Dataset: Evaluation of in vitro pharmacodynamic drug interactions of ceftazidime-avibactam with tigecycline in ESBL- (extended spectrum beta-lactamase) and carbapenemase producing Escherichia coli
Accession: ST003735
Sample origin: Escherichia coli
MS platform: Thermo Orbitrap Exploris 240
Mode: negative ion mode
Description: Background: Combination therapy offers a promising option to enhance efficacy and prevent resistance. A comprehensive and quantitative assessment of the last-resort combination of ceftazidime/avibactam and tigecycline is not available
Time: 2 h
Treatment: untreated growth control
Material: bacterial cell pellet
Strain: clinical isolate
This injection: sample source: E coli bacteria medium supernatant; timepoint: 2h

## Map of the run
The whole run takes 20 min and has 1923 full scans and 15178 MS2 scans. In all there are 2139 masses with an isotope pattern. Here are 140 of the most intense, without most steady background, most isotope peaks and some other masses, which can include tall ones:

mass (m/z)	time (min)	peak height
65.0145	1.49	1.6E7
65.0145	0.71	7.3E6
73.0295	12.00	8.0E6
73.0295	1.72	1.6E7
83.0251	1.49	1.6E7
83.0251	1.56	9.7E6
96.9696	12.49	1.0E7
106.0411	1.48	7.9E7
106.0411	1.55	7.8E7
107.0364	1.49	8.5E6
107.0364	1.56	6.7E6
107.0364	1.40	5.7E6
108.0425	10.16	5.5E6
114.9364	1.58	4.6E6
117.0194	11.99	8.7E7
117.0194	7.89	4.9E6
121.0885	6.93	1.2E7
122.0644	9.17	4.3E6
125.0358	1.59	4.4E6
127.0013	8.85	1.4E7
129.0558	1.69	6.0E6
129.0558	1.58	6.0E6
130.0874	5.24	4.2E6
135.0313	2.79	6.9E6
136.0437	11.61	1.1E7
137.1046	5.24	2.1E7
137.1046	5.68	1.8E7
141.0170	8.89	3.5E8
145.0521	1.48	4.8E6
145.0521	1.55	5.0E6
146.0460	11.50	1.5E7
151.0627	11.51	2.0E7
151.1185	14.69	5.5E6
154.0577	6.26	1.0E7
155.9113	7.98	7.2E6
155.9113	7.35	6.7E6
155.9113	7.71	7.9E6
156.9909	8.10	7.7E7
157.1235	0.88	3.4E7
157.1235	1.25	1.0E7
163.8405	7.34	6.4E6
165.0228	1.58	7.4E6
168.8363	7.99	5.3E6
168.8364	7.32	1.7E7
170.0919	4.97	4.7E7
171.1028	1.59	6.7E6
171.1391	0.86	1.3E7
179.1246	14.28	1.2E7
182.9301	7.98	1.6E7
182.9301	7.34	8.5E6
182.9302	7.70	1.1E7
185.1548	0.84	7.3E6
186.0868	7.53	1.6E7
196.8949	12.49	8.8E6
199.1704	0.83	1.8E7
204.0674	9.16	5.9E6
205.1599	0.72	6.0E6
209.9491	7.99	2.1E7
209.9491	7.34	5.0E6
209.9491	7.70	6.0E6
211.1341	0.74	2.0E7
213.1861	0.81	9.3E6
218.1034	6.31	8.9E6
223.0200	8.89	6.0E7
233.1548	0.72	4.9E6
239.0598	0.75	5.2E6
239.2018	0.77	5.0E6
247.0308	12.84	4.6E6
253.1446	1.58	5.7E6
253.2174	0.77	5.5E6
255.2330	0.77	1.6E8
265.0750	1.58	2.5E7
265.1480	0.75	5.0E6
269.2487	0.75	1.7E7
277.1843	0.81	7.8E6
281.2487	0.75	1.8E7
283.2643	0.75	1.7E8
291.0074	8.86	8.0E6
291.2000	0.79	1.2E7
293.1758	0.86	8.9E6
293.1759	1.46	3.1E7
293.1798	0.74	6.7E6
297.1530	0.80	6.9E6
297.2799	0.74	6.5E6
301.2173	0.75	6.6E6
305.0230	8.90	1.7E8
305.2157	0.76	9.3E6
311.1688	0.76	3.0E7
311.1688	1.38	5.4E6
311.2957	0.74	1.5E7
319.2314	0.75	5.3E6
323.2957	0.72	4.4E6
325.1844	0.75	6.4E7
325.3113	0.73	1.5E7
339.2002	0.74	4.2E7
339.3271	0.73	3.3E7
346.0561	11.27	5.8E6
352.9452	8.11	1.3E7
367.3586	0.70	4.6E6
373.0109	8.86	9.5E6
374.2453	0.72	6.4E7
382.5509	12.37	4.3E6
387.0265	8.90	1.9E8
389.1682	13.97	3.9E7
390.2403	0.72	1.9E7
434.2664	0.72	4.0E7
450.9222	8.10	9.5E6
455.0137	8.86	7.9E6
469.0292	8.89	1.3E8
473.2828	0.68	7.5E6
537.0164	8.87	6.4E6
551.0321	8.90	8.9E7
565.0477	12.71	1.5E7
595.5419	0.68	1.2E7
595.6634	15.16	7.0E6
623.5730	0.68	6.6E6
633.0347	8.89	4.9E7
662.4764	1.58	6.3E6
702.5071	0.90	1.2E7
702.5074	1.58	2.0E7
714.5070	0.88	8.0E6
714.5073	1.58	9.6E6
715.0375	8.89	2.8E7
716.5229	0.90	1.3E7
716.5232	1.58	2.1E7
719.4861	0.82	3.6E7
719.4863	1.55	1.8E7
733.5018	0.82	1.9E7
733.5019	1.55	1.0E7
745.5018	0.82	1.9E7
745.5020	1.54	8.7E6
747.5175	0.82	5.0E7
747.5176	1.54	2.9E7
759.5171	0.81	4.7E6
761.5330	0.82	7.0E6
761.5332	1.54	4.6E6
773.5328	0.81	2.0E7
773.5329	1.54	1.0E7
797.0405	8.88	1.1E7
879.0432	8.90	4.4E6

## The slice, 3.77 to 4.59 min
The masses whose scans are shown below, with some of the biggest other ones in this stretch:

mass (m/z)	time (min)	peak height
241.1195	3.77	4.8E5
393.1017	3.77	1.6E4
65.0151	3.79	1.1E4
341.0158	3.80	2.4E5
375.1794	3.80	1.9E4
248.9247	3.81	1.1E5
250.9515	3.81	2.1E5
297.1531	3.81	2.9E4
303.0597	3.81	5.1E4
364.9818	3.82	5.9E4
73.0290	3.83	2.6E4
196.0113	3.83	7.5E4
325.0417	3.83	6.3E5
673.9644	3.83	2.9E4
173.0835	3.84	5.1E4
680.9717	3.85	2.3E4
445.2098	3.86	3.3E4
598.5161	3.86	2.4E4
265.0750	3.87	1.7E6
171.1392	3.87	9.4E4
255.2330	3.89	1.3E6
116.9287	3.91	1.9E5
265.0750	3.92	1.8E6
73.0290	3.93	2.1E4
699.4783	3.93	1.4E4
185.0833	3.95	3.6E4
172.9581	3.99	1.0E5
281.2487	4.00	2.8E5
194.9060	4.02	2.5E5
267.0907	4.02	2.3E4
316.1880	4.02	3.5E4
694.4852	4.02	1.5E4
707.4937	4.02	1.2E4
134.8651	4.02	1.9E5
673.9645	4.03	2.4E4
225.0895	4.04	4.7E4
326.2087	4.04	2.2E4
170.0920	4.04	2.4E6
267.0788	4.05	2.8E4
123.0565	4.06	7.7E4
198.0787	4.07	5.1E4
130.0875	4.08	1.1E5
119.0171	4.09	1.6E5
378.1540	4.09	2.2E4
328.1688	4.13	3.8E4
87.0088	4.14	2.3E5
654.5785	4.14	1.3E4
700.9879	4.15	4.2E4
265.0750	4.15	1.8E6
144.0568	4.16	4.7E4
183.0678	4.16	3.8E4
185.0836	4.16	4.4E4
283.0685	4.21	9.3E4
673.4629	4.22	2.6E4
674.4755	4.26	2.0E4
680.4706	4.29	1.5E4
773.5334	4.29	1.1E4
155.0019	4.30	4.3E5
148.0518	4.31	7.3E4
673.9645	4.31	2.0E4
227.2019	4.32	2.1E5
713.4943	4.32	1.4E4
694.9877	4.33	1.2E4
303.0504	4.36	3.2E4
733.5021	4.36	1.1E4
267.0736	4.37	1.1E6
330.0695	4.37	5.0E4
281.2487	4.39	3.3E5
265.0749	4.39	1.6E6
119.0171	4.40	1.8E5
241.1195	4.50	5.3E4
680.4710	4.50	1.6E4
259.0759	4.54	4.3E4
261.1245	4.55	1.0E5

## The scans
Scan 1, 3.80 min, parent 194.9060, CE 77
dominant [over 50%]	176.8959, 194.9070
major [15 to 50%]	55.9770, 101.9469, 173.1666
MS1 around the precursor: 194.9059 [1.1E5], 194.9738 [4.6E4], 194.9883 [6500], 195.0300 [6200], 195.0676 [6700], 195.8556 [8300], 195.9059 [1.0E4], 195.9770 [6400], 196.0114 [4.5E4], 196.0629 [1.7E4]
Likely inorganic or metal-containing ion. Confidence 0.65.

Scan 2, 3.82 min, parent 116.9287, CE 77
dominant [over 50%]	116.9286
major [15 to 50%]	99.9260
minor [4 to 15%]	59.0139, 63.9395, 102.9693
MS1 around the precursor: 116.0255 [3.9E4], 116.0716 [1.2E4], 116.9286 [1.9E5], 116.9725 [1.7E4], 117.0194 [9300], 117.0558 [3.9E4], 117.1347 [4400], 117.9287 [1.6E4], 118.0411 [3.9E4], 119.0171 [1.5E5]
Likely inorganic or metal-containing ion. Confidence 0.65.

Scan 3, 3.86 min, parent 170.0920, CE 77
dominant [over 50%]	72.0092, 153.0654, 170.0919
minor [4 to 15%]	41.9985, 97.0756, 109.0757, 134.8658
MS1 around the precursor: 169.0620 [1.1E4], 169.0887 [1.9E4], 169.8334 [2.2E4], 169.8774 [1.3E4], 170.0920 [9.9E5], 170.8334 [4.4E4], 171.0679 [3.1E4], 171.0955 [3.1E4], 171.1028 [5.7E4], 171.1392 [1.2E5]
Mass differences fit NH3 to 153.0654.

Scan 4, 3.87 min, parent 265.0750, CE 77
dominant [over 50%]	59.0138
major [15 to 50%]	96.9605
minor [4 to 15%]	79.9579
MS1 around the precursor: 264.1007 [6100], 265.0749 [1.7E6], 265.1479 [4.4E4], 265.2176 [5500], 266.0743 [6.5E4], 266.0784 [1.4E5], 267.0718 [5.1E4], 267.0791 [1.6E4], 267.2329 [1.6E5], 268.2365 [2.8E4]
C10H17O6S-; most likely C10H18O6S as [M-H]-. No structure assigned. This scan alone may not settle the call. Confidence 0.73.
Fragment ions:
  59.0138: C2H3O2-
  96.9605: HO4S-

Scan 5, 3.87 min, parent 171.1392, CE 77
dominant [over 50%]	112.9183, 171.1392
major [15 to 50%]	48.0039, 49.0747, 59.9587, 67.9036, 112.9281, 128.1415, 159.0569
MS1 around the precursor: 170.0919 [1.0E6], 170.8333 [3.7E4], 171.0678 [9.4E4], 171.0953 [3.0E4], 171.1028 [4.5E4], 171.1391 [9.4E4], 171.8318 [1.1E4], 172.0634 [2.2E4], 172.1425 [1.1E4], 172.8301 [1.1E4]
Ion formula probably C10H19O2-. Some main peaks are unassigned, so the spectrum may be mixed. The spectrum may be mixed.

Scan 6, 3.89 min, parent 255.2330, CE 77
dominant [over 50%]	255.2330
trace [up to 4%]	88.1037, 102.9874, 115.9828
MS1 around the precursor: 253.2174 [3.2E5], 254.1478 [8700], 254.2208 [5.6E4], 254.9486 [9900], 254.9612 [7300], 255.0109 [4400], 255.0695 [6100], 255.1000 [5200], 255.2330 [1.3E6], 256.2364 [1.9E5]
Ion formula C16H31O2-; adduct and structure open. Possibly formed in the source.

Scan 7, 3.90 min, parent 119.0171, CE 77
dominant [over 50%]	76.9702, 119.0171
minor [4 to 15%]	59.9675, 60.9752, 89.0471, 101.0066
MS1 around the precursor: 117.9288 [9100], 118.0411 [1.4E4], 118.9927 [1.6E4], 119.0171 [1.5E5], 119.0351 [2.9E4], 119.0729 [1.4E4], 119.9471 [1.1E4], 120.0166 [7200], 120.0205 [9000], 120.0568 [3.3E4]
Ion formula probably C4H7O2S-. Confidence 0.51. Class: Sulfonyls.
Fragment ions:
  60.9752: CHOS-
  76.9702: CHO2S-
  101.0066: C4H5OS-
  119.0171: C4H7O2S- (precursor)

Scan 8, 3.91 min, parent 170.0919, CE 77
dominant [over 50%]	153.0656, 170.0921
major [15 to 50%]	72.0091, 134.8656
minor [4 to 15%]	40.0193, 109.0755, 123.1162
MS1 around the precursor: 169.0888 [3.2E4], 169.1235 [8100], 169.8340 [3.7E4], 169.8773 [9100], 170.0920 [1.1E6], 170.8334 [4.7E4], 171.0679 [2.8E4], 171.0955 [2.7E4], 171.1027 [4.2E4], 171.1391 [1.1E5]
Mass differences fit NH3 to 153.0656.

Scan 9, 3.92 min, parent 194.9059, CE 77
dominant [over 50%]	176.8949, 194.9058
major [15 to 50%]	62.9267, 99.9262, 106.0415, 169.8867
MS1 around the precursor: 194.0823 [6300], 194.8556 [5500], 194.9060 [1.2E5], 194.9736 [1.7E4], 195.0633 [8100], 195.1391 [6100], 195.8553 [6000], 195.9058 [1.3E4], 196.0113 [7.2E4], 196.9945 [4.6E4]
Likely inorganic or metal-containing ion. Confidence 0.65.

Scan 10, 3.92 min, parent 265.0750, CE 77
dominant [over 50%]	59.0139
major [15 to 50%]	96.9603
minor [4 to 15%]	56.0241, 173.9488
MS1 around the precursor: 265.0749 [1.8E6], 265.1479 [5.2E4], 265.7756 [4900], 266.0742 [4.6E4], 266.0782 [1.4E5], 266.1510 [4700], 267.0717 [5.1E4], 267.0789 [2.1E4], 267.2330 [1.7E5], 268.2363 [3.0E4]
Ion formula probably C10H17O6S-. Confidence 0.87.
Fragment ions:
  59.0139: C2H3O2-
  96.9603: HO4S-

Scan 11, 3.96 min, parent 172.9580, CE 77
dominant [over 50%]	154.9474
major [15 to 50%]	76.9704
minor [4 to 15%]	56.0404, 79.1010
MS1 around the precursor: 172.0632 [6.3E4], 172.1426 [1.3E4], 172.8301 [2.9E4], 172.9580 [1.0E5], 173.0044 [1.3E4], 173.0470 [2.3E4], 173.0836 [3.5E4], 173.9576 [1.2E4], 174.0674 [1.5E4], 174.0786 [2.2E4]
Likely inorganic or metal-containing ion. Confidence 0.65. The spectrum may be mixed.

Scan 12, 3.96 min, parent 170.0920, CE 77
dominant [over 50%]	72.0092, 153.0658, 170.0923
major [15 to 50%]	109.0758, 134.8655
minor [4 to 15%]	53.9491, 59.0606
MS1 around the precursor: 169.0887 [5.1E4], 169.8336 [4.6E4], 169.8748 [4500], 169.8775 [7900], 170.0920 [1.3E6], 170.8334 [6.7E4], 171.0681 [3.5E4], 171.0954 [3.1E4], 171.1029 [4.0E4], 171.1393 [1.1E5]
Mass differences fit NH3 to 153.0658.

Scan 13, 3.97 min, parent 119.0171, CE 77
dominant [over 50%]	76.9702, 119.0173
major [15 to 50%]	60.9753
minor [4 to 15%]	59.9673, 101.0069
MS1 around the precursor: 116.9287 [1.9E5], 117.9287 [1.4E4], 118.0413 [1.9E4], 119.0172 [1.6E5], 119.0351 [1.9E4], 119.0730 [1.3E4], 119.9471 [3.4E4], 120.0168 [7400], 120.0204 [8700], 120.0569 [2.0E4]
Ion formula probably C4H7O2S-. Confidence 0.51.
Fragment ions:
  60.9753: CHOS-
  76.9702: CHO2S-
  101.0069: C4H5OS-
  119.0173: C4H7O2S- (precursor)

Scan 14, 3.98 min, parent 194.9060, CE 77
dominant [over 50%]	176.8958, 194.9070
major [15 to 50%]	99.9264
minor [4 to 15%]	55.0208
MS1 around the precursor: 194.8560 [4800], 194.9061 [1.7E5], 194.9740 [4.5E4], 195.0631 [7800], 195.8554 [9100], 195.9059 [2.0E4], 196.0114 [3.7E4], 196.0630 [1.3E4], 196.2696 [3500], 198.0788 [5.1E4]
Likely inorganic or metal-containing ion. This scan alone may not settle the call. Confidence 0.78.

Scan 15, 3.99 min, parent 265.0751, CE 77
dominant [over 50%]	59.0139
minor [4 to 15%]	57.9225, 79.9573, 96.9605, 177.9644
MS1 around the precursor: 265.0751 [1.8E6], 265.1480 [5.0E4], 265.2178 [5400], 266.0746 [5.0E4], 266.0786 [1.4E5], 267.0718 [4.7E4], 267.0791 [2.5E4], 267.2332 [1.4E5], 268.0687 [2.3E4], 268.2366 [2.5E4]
Ion formula C10H17O6S-; adduct and structure open. This scan alone may not settle the call. Confidence 0.92.
Fragment ions:
  59.0139: C2H3O2-
  96.9605: HO4S-

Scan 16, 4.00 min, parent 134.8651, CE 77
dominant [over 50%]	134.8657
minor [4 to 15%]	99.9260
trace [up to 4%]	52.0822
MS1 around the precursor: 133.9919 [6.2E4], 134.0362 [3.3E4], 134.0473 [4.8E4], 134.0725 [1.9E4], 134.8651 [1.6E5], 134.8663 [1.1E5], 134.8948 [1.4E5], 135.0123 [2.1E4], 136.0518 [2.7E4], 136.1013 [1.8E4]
Likely inorganic or metal-containing ion. This scan alone may not settle the call. Confidence 0.78. The spectrum may be mixed.

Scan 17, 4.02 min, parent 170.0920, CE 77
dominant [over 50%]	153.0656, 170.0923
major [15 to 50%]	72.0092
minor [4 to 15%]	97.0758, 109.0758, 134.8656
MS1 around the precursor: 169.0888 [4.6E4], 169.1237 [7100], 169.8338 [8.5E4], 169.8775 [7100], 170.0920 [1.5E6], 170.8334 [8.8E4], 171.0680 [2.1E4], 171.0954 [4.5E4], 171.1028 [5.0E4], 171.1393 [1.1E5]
Mass differences fit NH3 to 153.0656.

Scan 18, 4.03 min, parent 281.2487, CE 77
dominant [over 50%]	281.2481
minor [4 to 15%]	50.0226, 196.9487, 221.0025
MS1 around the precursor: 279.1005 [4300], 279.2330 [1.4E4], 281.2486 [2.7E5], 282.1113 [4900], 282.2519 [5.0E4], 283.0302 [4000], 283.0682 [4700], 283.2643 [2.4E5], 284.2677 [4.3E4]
Ion formula C18H33O2-; adduct and structure open.

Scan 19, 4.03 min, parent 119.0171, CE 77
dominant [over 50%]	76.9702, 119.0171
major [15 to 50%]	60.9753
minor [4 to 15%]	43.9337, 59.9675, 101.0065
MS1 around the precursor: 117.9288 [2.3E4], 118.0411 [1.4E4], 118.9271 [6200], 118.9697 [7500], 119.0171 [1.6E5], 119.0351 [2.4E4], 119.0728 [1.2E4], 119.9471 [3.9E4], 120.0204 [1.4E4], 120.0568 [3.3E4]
Ion formula probably C4H7O2S-. Confidence 0.51. Class: Sulfonyls.
Fragment ions:
  60.9753: CHOS-
  76.9702: CHO2S-
  101.0065: C4H5OS-
  119.0171: C4H7O2S- (precursor)

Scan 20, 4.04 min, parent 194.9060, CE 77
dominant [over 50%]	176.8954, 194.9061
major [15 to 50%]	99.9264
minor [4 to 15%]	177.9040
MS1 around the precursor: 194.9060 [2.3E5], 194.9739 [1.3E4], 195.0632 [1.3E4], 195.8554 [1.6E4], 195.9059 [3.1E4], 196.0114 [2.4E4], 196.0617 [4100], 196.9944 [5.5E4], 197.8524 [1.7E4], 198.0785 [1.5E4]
Likely inorganic or metal-containing ion. This scan alone may not settle the call. Confidence 0.78.

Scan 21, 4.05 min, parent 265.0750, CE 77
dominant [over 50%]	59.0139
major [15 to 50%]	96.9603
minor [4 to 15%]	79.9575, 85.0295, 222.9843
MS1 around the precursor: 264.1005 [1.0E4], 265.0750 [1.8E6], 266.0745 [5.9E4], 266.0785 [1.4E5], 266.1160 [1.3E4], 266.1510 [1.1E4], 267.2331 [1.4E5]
Ion formula probably C10H17O6S-. This scan alone may not settle the call. Confidence 0.87.
Fragment ions:
  59.0139: C2H3O2-
  85.0295: C4H5O2-
  96.9603: HO4S-

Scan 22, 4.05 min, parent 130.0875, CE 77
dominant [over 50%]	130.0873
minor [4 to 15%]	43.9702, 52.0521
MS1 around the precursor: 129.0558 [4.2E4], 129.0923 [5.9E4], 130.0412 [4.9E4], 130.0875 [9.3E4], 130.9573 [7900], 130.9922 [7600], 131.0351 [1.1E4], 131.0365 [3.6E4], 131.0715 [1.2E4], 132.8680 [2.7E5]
Ion formula C6H12NO2-; adduct and structure open. This scan alone may not settle the call.

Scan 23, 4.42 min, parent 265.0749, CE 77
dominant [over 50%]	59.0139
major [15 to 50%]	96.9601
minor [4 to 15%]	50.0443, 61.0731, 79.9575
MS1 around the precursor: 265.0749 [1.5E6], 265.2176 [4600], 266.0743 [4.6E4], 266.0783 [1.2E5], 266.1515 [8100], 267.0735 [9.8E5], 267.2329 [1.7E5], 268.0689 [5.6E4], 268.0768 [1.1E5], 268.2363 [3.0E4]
C10H17O6S-; most likely C10H18O6S as [M-H]-. No structure assigned. This scan alone may not settle the call. Confidence 0.79.
Fragment ions:
  59.0139: C2H3O2-
  96.9601: HO4S-

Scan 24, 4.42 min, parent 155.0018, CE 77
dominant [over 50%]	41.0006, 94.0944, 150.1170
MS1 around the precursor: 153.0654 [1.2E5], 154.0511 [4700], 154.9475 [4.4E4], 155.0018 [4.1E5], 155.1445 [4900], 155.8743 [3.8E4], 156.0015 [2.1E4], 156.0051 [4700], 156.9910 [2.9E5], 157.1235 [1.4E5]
Ion formula probably C3H7O5S-. This scan alone may not settle the call. Some main peaks are unassigned, so the spectrum may be mixed.

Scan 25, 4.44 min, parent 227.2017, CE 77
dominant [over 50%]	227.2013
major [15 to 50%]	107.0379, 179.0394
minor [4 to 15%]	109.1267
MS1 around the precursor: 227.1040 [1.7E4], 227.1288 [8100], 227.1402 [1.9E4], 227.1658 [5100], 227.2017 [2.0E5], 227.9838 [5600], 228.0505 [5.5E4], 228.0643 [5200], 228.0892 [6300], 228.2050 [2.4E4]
Ion formula C14H27O2-; adduct and structure open.

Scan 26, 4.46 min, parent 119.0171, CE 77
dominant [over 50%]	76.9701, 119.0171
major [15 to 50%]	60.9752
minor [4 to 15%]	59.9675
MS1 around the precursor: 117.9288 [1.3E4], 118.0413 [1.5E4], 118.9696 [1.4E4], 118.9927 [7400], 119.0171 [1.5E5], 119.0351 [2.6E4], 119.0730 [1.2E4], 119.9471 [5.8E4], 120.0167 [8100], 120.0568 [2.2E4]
Ion formula probably C4H7O2S-. Confidence 0.51. Class: Sulfonyls.
Fragment ions:
  60.9752: CHOS-
  76.9701: CHO2S-
  119.0171: C4H7O2S- (precursor)

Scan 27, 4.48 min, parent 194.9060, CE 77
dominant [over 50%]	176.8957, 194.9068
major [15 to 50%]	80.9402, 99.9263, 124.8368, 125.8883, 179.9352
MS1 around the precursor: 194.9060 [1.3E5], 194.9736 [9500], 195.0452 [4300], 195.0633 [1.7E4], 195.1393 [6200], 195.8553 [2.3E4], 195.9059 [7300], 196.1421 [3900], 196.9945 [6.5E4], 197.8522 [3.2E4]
Likely inorganic or metal-containing ion. Confidence 0.65.

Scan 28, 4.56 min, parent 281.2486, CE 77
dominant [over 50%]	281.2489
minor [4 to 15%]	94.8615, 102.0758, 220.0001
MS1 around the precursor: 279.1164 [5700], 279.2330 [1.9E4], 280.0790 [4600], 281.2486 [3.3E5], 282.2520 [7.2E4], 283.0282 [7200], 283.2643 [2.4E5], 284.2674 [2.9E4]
Ion formula C18H33O2-; adduct and structure open.

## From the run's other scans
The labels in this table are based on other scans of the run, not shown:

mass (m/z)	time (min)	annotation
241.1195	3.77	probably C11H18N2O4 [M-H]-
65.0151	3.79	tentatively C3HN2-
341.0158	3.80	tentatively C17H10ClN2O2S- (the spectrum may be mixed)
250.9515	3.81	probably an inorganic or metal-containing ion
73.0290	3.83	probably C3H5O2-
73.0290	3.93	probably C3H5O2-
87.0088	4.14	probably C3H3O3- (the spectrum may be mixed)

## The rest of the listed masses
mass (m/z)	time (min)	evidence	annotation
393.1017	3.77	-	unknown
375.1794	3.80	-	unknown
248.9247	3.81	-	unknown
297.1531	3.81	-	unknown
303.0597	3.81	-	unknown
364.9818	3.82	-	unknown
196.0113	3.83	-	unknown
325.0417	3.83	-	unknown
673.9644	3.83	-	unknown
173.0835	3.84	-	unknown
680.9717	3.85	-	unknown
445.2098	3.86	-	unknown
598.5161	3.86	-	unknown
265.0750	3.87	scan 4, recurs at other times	probably C10H18O6S [M-H]- (perhaps background, or a peak's tail)
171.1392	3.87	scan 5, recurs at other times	tentatively C10H19O2- (the spectrum may be mixed) (perhaps background, or a peak's tail)
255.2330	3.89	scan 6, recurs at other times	probably C16H31O2- (perhaps background, or a peak's tail)
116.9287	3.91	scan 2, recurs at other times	probably an inorganic or metal-containing ion (perhaps background, or a peak's tail)
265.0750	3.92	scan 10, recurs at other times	tentatively C10H17O6S- (perhaps background, or a peak's tail)
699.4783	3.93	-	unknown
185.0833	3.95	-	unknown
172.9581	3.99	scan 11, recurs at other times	probably an inorganic or metal-containing ion (perhaps background, or a peak's tail)
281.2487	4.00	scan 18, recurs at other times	probably C18H33O2- (perhaps background, or a peak's tail)
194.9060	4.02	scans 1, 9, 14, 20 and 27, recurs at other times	probably an inorganic or metal-containing ion (perhaps background, or a peak's tail)
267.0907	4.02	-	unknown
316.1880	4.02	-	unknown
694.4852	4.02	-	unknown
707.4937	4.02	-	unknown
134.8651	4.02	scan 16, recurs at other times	probably an inorganic or metal-containing ion (perhaps background, or a peak's tail)
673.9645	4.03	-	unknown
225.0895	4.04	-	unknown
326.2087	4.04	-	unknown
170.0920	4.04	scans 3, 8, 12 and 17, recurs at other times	unknown (perhaps background, or a peak's tail)
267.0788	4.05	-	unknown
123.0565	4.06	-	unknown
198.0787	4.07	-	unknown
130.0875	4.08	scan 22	probably C6H12NO2-
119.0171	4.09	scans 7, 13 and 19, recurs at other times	tentatively C4H7O2S- (perhaps background, or a peak's tail)
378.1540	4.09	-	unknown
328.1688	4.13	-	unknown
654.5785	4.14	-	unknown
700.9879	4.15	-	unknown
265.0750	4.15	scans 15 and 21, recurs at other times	probably C10H17O6S- (perhaps background, or a peak's tail)
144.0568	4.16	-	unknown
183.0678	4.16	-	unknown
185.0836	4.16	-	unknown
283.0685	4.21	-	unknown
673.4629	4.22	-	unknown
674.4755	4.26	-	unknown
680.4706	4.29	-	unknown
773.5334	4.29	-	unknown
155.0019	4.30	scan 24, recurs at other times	tentatively C3H7O5S- (the spectrum may be mixed) (perhaps background, or a peak's tail)
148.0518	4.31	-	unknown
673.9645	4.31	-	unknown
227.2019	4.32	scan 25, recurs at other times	probably C14H27O2- (perhaps background, or a peak's tail)
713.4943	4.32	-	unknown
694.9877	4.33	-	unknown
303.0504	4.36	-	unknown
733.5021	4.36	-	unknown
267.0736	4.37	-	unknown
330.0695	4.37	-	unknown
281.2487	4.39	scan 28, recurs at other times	probably C18H33O2- (perhaps background, or a peak's tail)
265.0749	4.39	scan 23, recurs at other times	probably C10H18O6S [M-H]- (perhaps background, or a peak's tail)
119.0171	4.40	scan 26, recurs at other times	tentatively C4H7O2S- (perhaps background, or a peak's tail)
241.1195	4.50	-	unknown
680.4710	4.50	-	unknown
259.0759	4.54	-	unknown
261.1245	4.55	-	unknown